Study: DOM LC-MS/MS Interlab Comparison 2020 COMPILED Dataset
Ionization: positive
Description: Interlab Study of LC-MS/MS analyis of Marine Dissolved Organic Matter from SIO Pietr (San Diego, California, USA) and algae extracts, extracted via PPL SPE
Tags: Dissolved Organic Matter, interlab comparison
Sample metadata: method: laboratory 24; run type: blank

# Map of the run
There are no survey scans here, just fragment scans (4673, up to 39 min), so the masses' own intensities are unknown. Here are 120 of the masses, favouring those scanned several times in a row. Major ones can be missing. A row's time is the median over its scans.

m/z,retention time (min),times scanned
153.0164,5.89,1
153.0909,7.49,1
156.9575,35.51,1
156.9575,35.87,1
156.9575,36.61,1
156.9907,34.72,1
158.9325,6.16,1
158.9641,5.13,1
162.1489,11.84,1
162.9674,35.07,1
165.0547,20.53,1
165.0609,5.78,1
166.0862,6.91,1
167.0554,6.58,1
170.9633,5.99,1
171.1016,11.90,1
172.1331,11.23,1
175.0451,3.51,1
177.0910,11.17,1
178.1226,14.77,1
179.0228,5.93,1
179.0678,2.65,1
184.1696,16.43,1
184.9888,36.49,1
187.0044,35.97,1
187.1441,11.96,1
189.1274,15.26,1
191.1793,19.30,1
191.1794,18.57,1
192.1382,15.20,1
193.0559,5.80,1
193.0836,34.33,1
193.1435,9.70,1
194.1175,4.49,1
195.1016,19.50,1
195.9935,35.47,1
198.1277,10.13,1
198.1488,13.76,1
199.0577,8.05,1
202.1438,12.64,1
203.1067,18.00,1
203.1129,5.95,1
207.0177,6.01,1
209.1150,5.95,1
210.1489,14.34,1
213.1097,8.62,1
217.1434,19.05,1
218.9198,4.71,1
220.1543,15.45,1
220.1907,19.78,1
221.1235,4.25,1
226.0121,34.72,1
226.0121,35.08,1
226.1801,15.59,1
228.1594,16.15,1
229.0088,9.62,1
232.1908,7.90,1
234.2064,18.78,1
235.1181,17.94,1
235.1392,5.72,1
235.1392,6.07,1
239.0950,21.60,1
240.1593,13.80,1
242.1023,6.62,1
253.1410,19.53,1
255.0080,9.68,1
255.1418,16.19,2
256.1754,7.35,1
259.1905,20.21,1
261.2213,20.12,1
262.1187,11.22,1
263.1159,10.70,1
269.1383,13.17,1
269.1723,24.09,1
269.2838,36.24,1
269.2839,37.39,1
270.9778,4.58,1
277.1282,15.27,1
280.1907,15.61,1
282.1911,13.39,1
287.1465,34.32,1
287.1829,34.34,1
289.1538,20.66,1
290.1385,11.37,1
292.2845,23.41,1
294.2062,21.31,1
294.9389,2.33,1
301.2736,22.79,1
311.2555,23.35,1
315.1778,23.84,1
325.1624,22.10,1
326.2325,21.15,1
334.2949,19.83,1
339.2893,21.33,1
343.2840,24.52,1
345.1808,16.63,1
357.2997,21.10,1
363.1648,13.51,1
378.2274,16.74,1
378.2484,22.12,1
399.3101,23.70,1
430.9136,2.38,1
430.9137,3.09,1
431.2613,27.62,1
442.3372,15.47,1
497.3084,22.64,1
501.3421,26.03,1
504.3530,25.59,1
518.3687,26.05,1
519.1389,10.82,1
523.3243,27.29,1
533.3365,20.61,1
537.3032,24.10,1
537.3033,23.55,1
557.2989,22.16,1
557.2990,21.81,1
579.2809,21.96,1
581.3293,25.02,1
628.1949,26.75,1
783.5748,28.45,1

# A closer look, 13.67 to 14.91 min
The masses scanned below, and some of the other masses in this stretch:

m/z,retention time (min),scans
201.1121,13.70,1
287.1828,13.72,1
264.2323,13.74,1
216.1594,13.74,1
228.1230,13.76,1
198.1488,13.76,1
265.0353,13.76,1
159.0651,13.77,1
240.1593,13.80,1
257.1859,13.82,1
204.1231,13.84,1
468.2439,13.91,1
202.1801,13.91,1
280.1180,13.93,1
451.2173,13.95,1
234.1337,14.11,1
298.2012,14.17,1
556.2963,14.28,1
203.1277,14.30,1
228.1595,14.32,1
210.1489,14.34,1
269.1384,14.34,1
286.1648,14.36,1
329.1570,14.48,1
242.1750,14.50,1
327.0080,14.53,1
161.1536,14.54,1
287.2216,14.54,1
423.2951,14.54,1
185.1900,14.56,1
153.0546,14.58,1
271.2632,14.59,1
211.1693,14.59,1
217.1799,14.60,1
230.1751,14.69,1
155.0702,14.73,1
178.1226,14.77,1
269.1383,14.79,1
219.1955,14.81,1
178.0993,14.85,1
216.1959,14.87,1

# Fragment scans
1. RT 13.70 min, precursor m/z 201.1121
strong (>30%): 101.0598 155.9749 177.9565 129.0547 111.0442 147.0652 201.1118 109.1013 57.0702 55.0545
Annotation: The ion at 101.0598 would be the monomer if this is a proton-bound dimer. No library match. No confident formula. Neutral losses: C6H10O4 to 55.0545. Low-mass fragments fit 147.0652 C6H11O4+, 129.0547 C6H9O3+, 111.0442 C6H7O2+, 109.1013 C8H13+, 101.0598 C5H9O2+, 57.0702 C4H9+, 55.0545 C4H7+.

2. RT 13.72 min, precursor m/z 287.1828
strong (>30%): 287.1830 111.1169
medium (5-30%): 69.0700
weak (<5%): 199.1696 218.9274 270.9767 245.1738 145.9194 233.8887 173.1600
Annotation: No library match. Candidate ion formulas, none certain: C19H27S+, score 0.08. Low-mass fragments fit 111.1169 C8H15+, 69.0700 C5H9+.

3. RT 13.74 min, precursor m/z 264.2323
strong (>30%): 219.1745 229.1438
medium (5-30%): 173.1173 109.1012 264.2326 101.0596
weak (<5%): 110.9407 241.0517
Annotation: Ion formula probably C17H30NO+.
Fragment ions:
- 109.1012 = C8H13+
- 219.1745 = C15H23O+ (C2H7N lost)
- 264.2326 = C17H30NO+ (precursor)

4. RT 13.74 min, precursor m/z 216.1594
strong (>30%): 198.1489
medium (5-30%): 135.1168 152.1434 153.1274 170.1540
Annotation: Likely formula C11H21NO3 ([M+H]+, ion C11H22NO3+).
Fragment ions:
- 135.1168 = C10H15+
- 152.1434 = C10H18N+ (CH2O2 + H2O lost)
- 153.1274 = C10H17O+ (CH5NO2 lost)
- 170.1540 = C10H20NO+ (CH2O2 lost)
- 198.1489 = C11H20NO2+ (H2O lost)
Chance of each structure for C11H21NO3 [M+H]+:
- 11-amino-11-oxoundecanoic acid, NC(=O)CCCCCCCCCC(=O)O (in silico) (0.19)
- 11-amino-2-oxoundecanoic acid, NCCCCCCCCCC(=O)C(=O)O (0.03)
- other (0.78)

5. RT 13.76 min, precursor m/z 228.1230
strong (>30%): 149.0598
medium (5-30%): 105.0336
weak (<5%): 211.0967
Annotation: [M+NH4]+ of C11H14O4, probably 2-(2-Hydroxyethoxy)ethyl benzoate, O=C(OCCOCCO)c1ccccc1.
Fragment ions:
- 105.0336 = C7H5O+ benzoyl
- 149.0598 = C9H9O2+
- 211.0967 = C11H15O4+ (NH3 lost)
Chance of each structure for C11H14O4 [M+NH4]+:
- 2-(2-Hydroxyethoxy)ethyl benzoate, O=C(OCCOCCO)c1ccccc1 (0.82)
- other (0.18)

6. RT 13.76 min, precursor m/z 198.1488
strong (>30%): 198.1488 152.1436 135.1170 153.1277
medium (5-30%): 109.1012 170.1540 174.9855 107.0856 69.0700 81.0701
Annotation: Comes out with scan 4, and the two masses fit one molecule, C11H21NO3, as [M+H]+ there and [M+H-H2O]+ here. So this ion is probably C11H20NO2+.
Fragment ions:
- 69.0700 = C5H9+
- 81.0701 = C6H9+
- 107.0856 = C8H11+ (C3H9NO2 lost)
- 109.1012 = C8H13+ (C3H7NO2 lost)
- 135.1170 = C10H15+ (CH5NO2 lost)
- 152.1436 = C10H18N+ (CH2O2 lost)
- 153.1277 = C10H17O+ (CH3NO lost)
- 170.1540 = C10H20NO+ (CO lost)
- 198.1488 = C11H20NO2+ (precursor)

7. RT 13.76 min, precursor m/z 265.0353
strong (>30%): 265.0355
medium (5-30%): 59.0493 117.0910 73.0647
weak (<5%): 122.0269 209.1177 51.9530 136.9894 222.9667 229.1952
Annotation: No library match. No confident formula. Low-mass fragments fit 59.0493 C3H7O+.

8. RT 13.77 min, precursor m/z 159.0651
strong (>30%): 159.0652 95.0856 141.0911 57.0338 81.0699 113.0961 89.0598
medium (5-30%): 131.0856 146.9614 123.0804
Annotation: Likely formula C7H10O4 ([M+H]+, ion C7H11O4+).

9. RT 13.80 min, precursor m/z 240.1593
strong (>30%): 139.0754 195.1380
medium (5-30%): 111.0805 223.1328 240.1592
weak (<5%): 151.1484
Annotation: Composition C13H22NO3+; not identified further.
Fragment ions:
- 111.0805 = C7H11O+
- 139.0754 = C8H11O2+
- 151.1484 = C11H19+ (C2H3NO3 lost)
- 195.1380 = C12H19O2+ (CH3NO lost)
- 223.1328 = C13H19O3+ (NH3 lost)
- 240.1592 = C13H22NO3+ (precursor)

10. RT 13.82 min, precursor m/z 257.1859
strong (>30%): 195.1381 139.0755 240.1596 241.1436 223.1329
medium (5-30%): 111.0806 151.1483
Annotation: Likely formula C13H21NO3 ([M+NH4]+, ion C13H25N2O3+).
Fragment ions:
- 111.0806 = C7H11O+
- 139.0755 = C8H11O2+
- 151.1483 = C11H19+
- 195.1381 = C12H19O2+ (CH6N2O lost)
- 240.1596 = C13H22NO3+ (NH3 lost)

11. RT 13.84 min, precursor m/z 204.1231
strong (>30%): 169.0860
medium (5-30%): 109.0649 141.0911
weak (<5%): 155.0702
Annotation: Composition C9H18NO4+; not identified further.
Fragment ions:
- 109.0649 = C7H9O+
- 141.0911 = C8H13O2+ (CH5NO2 lost)
- 155.0702 = C8H11O3+
- 169.0860 = C9H13O3+ (H2O + NH3 lost)

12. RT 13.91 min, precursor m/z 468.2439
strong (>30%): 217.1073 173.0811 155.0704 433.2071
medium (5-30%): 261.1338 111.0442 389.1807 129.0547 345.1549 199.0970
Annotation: Likely formula C20H34O11 ([M+NH4]+, ion C20H38NO11+).
Fragment ions:
- 111.0442 = C6H7O2+
- 129.0547 = C6H9O3+
- 155.0704 = C8H11O3+
- 173.0811 = C8H13O4+
- 199.0970 = C10H15O4+
- 217.1073 = C10H17O5+
- 261.1338 = C12H21O6+
- 389.1807 = C18H29O9+
- 433.2071 = C20H33O10+ (H2O + NH3 lost)
Chance of each structure for C20H34O11 [M+NH4]+:
- O=C(O)CCCCC(=O)OCCOCCOCCOCCOC(=O)CCCCC(=O)O (0.07)
- O=C(CCCCC(=O)OCCOCCOC(=O)CCCCC(=O)OCCO)OCCO (in silico) (0.05)
- other (0.88)

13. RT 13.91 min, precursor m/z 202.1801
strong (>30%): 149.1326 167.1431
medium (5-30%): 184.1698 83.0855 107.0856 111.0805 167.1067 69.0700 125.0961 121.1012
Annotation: Composition C11H24NO2+; not identified further.
Fragment ions:
- 69.0700 = C5H9+
- 83.0855 = C6H11+
- 107.0856 = C8H11+
- 111.0805 = C7H11O+
- 121.1012 = C9H13+
- 125.0961 = C8H13O+
- 149.1326 = C11H17+ (2 H2O + NH3 lost)
- 167.1431 = C11H19O+ (H2O + NH3 lost)
- 184.1698 = C11H22NO+ (H2O lost)

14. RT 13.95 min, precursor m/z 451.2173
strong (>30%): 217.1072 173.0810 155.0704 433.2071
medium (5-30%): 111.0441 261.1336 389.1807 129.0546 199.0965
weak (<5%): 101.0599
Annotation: Appears at about the same time as scan 12, and together they fit one molecule, C20H34O11, as [M+NH4]+ there and [M+H]+ here. That would make the ion C20H35O11+.
Fragment ions:
- 101.0599 = C5H9O2+
- 111.0441 = C6H7O2+
- 129.0546 = C6H9O3+
- 155.0704 = C8H11O3+
- 173.0810 = C8H13O4+
- 199.0965 = C10H15O4+
- 217.1072 = C10H17O5+
- 261.1336 = C12H21O6+
- 389.1807 = C18H29O9+ (C2H6O2 lost)
- 433.2071 = C20H33O10+ (H2O lost)
Chance of each structure for C20H34O11 [M+H]+:
- O=C(O)CCCCC(=O)OCCOCCOC(=O)CCCCC(=O)OCCOCCO (in silico) (0.08)
- O=C(CCCCC(=O)OCCOCCOC(=O)CCCCC(=O)OCCO)OCCO (in silico) (0.06)
- other (0.86)

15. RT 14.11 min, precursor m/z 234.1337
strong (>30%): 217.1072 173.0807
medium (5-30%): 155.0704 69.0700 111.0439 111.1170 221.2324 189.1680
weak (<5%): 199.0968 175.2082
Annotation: [M+NH4]+ of C10H16O5: Lactone G (AA-DEG), O=C1CCCCC(=O)OCCOCCO1, or an isomer much like it.
Fragment ions:
- 69.0700 = C5H9+
- 111.0439 = C6H7O2+
- 111.1170 = C8H15+
- 155.0704 = C8H11O3+
- 173.0807 = C8H13O4+ (C2H7NO lost)
- 199.0968 = C10H15O4+ (H2O + NH3 lost)
- 217.1072 = C10H17O5+ (NH3 lost)
Chance of each structure for C10H16O5 [M+NH4]+:
- Lactone G (AA-DEG), O=C1CCCCC(=O)OCCOCCO1 (0.44)
- other (0.56)

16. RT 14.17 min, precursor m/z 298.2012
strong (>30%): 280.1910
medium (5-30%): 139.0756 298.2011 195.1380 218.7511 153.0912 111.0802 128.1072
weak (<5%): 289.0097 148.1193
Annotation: Composition C16H28NO4+; not identified further.
Fragment ions:
- 111.0802 = C7H11O+
- 128.1072 = C7H14NO+
- 139.0756 = C8H11O2+
- 153.0912 = C9H13O2+
- 195.1380 = C12H19O2+
- 280.1910 = C16H26NO3+ (H2O lost)
- 298.2011 = C16H28NO4+ (precursor)

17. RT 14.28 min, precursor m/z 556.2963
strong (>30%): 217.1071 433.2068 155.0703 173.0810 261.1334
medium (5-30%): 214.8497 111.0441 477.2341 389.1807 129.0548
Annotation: Likely formula C24H42O13 ([M+NH4]+, ion C24H46NO13+). Class: Carboxylic acids and derivatives.
Fragment ions:
- 111.0441 = C6H7O2+
- 129.0548 = C6H9O3+
- 155.0703 = C8H11O3+
- 173.0810 = C8H13O4+
- 217.1071 = C10H17O5+
- 261.1334 = C12H21O6+
- 477.2341 = C22H37O11+
Chance of each structure for C24H42O13 [M+NH4]+:
- O=C(CCCCC(=O)OCCOCCOC(=O)CCCCC(=O)OCCOCCO)OCCOCCO (in silico) (0.18)
- other (0.82)

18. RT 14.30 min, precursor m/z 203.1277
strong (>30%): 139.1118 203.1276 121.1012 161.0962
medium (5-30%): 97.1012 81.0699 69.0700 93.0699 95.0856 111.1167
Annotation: Likely formula C10H18O4 ([M+H]+, ion C10H19O4+).
Fragment ions:
- 69.0700 = C5H9+
- 81.0699 = C6H9+
- 93.0699 = C7H9+
- 95.0856 = C7H11+
- 97.1012 = C7H13+
- 111.1167 = C8H15+ (C2H4O4 lost)
- 121.1012 = C9H13+
- 139.1118 = C9H15O+ (CH2O2 + H2O lost)
- 203.1276 = C10H19O4+ (precursor)
Chance of each structure for C10H18O4 [M+H]+:
- Sebacic acid, O=C(O)CCCCCCCCC(=O)O (0.20)
- other (0.80)

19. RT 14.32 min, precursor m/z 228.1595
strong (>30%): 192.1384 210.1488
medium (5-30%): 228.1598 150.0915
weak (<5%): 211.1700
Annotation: Composition C12H22NO3+; not identified further.
Fragment ions:
- 150.0915 = C9H12NO+
- 192.1384 = C12H18NO+ (2 H2O lost)
- 210.1488 = C12H20NO2+ (H2O lost)
- 228.1598 = C12H22NO3+ (precursor)

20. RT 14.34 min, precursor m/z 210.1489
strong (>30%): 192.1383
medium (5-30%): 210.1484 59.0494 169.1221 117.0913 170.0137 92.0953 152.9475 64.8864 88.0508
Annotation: Likely formula C12H19NO2 ([M+H]+, ion C12H20NO2+).
Fragment ions:
- 59.0494 = C3H7O+
- 117.0913 = C6H13O2+ (C6H7N lost)
- 169.1221 = C10H17O2+ (C2H3N lost)
- 192.1383 = C12H18NO+ (H2O lost)
- 210.1484 = C12H20NO2+ (precursor)

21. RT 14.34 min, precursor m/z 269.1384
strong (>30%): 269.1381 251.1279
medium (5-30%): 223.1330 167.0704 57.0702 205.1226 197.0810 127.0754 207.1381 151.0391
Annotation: Composition C14H21O5+; not identified further.
Fragment ions:
- 57.0702 = C4H9+
- 127.0754 = C7H11O2+
- 151.0391 = C8H7O3+
- 167.0704 = C9H11O3+
- 197.0810 = C10H13O4+ (C4H8O lost)
- 205.1226 = C13H17O2+ (CH2O2 + H2O lost)
- 207.1381 = C13H19O2+ (CH2O3 lost)
- 223.1330 = C13H19O3+ (CH2O2 lost)
- 251.1279 = C14H19O4+ (H2O lost)
- 269.1381 = C14H21O5+ (precursor)

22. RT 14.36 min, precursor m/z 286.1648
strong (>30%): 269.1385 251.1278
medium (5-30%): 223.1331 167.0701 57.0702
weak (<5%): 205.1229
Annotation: Composition C14H24NO5+; not identified further.
Fragment ions:
- 57.0702 = C4H9+
- 167.0701 = C9H11O3+
- 205.1229 = C13H17O2+
- 223.1331 = C13H19O3+ (CH5NO2 lost)
- 251.1278 = C14H19O4+ (H2O + NH3 lost)
- 269.1385 = C14H21O5+ (NH3 lost)

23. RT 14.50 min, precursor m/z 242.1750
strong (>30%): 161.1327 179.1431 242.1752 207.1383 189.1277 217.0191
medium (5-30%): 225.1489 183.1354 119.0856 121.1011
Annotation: Composition C13H24NO3+; not identified further.
Fragment ions:
- 119.0856 = C9H11+
- 121.1011 = C9H13+
- 161.1327 = C12H17+
- 179.1431 = C12H19O+ (CH5NO2 lost)
- 189.1277 = C13H17O+ (2 H2O + NH3 lost)
- 207.1383 = C13H19O2+ (H2O + NH3 lost)
- 225.1489 = C13H21O3+ (NH3 lost)
- 242.1752 = C13H24NO3+ (precursor)

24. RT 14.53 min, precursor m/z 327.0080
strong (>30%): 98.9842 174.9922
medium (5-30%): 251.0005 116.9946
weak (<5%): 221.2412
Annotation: Ion formula probably C9H19Cl3O4P+.
Chance of each structure for C9H18Cl3O4P [M+H]+:
- Tris(2-chloropropyl) phosphate, CC(Cl)COP(=O)(OCC(C)Cl)OCC(C)Cl (0.19)
- Tris(1-chloro-2-propyl)phosphate, CC(CCl)OP(=O)(OC(C)CCl)OC(C)CCl (0.17)
- bis(1-chloropropan-2-yl) 2-chloropropyl phosphate, CC(Cl)COP(=O)(OC(C)CCl)OC(C)CCl (0.06)
- 1-chloropropan-2-yl bis(2-chloropropyl) phosphate, CC(Cl)COP(=O)(OCC(C)Cl)OC(C)CCl (0.04)
- Tris(3-chloropropyl) phosphate, O=P(OCCCCl)(OCCCCl)OCCCCl (0.04)
- other (0.50)

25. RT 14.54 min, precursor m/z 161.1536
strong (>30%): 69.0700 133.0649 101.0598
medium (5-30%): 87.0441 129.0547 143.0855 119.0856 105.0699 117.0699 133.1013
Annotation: Likely formula C9H20O2 ([M+H]+, ion C9H21O2+).

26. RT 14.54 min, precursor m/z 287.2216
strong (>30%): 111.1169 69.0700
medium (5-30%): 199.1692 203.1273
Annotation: Likely 2,2,4-Trimethyl-1,3-pentadienol diisobutyrate, CC(C)C(=O)OCC(C)(C)C(OC(=O)C(C)C)C(C)C or a close isomer (C16H30O4, [M+H]+).
Fragment ions:
- 69.0700 = C5H9+
- 111.1169 = C8H15+
- 199.1692 = C12H23O2+ (C4H8O2 lost)
- 203.1273 = C10H19O4+ (C6H12 lost)
Chance of each structure for C16H30O4 [M+H]+:
- 2,2,4-Trimethyl-1,3-pentadienol diisobutyrate, CC(C)C(=O)OCC(C)(C)C(OC(=O)C(C)C)C(C)C (0.45)
- other (0.55)

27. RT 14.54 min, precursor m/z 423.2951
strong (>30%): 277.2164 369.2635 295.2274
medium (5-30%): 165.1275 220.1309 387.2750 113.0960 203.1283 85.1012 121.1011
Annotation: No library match. Candidate ion formulas, none certain: C21H43O8+, score 0.90. Top candidate: [M+H]+ of C21H42O8. Assuming C21H43O8+: fragment formulas: 387.2750 C21H39O6+, 369.2635 C21H37O5+, 295.2274 C18H31O3+, 277.2164 C18H29O2+, 203.1283 C10H19O4+, 165.1275 C11H17O+, 121.1011 C9H13+, 113.0960 C7H13O+, 85.1012 C6H13+. Neutral losses: 2 H2O to 387.2750, 3 H2O to 369.2635.

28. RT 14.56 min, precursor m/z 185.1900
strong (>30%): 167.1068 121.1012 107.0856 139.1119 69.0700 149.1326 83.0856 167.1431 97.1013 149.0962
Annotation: Likely formula C12H24O ([M+H]+, ion C12H25O+). Much of the strong signal is not assigned to this ion.

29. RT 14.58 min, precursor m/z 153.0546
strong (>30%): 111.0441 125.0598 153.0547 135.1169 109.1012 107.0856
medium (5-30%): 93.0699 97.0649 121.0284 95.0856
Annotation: Likely formula C8H8O3 ([M+H]+, ion C8H9O3+).
Fragment ions:
- 97.0649 = C6H9O+ (C2O2 lost)
- 111.0441 = C6H7O2+ (C2H2O lost)
- 121.0284 = C7H5O2+ (CH4O lost)
- 125.0598 = C7H9O2+ (CO lost)
- 153.0547 = C8H9O3+ (precursor)

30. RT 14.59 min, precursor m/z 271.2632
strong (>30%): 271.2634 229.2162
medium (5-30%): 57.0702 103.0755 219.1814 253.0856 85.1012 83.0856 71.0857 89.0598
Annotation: Likely formula C17H34O2 ([M+H]+, ion C17H35O2+).
Fragment ions:
- 57.0702 = C4H9+
- 71.0857 = C5H11+
- 83.0856 = C6H11+
- 85.1012 = C6H13+
- 103.0755 = C5H11O2+
- 229.2162 = C14H29O2+ (C3H6 lost)
- 271.2634 = C17H35O2+ (precursor)
Chance of each structure for C17H34O2 [M+H]+:
- Isopropyl myristate, CCCCCCCCCCCCCC(=O)OC(C)C (0.28)
- Propyl tetradecanoate, CCCCCCCCCCCCCC(=O)OCCC (0.04)
- 10,14-dimethylpentadecanoic acid, CC(C)CCCC(C)CCCCCCCCC(=O)O (0.03)
- 9,14-dimethylpentadecanoic acid, CC(C)CCCCC(C)CCCCCCCC(=O)O (0.03)
- other (0.62)

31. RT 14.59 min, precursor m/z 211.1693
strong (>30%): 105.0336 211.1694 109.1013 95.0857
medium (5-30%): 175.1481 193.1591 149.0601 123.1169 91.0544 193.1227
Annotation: Composition C13H23O2+; not identified further.
Fragment ions:
- 91.0544 = C7H7+
- 95.0857 = C7H11+
- 109.1013 = C8H13+
- 123.1169 = C9H15+ (C4H8O2 lost)
- 175.1481 = C13H19+ (2 H2O lost)
- 193.1591 = C13H21O+ (H2O lost)
- 211.1694 = C13H23O2+ (precursor)

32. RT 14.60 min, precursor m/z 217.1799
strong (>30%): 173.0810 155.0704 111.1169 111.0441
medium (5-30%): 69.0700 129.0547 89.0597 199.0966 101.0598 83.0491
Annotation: Likely formula C12H24O3 ([M+H]+, ion C12H25O3+).

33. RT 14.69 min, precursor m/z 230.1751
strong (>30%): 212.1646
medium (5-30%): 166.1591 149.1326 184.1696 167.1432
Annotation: Likely formula C12H23NO3 ([M+H]+, ion C12H24NO3+).
Fragment ions:
- 149.1326 = C11H17+
- 166.1591 = C11H20N+ (CH2O2 + H2O lost)
- 167.1432 = C11H19O+ (CH5NO2 lost)
- 184.1696 = C11H22NO+ (CH2O2 lost)
- 212.1646 = C12H22NO2+ (H2O lost)
Chance of each structure for C12H23NO3 [M+H]+:
- 12-amino-12-oxododecanoic acid, NC(=O)CCCCCCCCCCC(=O)O (in silico) (0.21)
- other (0.79)

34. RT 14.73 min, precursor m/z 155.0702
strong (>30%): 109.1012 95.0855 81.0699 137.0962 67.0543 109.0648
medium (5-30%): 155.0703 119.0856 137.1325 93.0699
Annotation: Composition C8H11O3+; not identified further.
Fragment ions:
- 67.0543 = C5H7+ (C3H4O3 lost)
- 81.0699 = C6H9+ (C2H2O3 lost)
- 93.0699 = C7H9+ (CH2O3 lost)
- 109.0648 = C7H9O+ (CH2O2 lost)
- 155.0703 = C8H11O3+ (precursor)

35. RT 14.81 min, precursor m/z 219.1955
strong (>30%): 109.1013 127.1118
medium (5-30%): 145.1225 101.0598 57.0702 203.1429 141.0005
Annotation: Likely formula C12H26O3 ([M+H]+, ion C12H27O3+).
Fragment ions:
- 57.0702 = C4H9+
- 101.0598 = C5H9O2+
- 109.1013 = C8H13+
- 145.1225 = C8H17O2+ (C4H10O lost)

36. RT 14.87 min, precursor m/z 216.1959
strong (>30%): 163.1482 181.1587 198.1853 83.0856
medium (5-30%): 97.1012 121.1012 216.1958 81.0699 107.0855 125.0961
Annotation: Composition C12H26NO2+; not identified further.
Fragment ions:
- 81.0699 = C6H9+
- 83.0856 = C6H11+
- 97.1012 = C7H13+
- 107.0855 = C8H11+
- 121.1012 = C9H13+
- 163.1482 = C12H19+ (2 H2O + NH3 lost)
- 181.1587 = C12H21O+ (H2O + NH3 lost)
- 198.1853 = C12H24NO+ (H2O lost)
- 216.1958 = C12H26NO2+ (precursor)

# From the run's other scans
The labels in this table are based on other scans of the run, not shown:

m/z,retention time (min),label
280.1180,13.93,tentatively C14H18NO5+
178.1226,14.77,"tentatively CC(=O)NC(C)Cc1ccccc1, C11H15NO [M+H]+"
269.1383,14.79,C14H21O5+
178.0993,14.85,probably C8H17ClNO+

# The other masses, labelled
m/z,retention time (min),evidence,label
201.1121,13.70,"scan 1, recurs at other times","unknown (perhaps background, or a peak's tail)"
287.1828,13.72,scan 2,unknown
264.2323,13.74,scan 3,tentatively C17H30NO+
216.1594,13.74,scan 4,probably C11H21NO3 [M+H]+
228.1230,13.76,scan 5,"likely 2-(2-Hydroxyethoxy)ethyl benzoate, C11H14O4 [M+NH4]+, usually a lab contaminant"
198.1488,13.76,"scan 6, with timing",probably [M+H-H2O]+ of the molecule that gives 216.1594 (C11H21NO3)
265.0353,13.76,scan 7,unknown
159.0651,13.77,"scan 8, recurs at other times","probably C7H10O4 [M+H]+ (perhaps background, or a peak's tail)"
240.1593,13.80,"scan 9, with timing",probably [M+H]+ of the molecule that gives 257.1859 (C13H21NO3)
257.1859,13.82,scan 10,probably C13H21NO3 [M+NH4]+
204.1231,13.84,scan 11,C9H18NO4+
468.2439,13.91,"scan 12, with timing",probably [M+NH4]+ of the molecule that gives 451.2173 (C20H34O11)
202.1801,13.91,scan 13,C11H24NO2+
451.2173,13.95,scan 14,probably C20H34O11 [M+H]+
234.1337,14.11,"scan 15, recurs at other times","Lactone G (AA-DEG) or an isomer, C10H16O5 [M+NH4]+, usually a lab contaminant (perhaps background, or a peak's tail)"
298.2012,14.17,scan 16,C16H28NO4+
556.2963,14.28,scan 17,probably C24H42O13 [M+NH4]+
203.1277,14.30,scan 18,probably C10H18O4 [M+H]+
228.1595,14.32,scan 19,C12H22NO3+
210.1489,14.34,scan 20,probably C12H19NO2 [M+H]+
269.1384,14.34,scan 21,C14H21O5+
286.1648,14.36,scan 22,C14H24NO5+
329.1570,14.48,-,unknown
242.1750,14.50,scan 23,C13H24NO3+
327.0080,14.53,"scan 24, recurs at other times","tentatively C9H19Cl3O4P+ (perhaps background, or a peak's tail)"
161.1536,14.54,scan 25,probably C9H20O2 [M+H]+
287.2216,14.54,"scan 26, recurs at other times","likely 2,2,4-Trimethyl-1,3-pentadienol diisobutyrate or an isomer, C16H30O4 [M+H]+, usually a lab contaminant (perhaps background, or a peak's tail)"
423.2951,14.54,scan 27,unknown
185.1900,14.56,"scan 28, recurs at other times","probably C12H24O [M+H]+ (the spectrum may be mixed) (perhaps background, or a peak's tail)"
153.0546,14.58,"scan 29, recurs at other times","probably C8H8O3 [M+H]+ (perhaps background, or a peak's tail)"
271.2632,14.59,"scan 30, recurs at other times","probably C17H34O2 [M+H]+ (perhaps background, or a peak's tail)"
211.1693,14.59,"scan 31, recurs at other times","C13H23O2+ (perhaps background, or a peak's tail)"
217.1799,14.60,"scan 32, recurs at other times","probably C12H24O3 [M+H]+ (perhaps background, or a peak's tail)"
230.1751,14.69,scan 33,probably C12H23NO3 [M+H]+
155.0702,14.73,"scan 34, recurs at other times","C8H11O3+ (perhaps background, or a peak's tail)"
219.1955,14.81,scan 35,probably C12H26O3 [M+H]+
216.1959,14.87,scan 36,C12H26NO2+

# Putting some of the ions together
- At 13.74 min, 2 masses probably come from one molecule, C11H21NO3: 216.1594 [M+H]+ and 198.1488 [M+H-H2O]+.
- At 13.82 min, 2 masses probably come from one molecule, C13H21NO3: 257.1859 [M+NH4]+ and 240.1593 [M+H]+.
- At 13.95 min, 2 masses probably come from one molecule, C20H34O11: 451.2173 [M+H]+ and 468.2439 [M+NH4]+.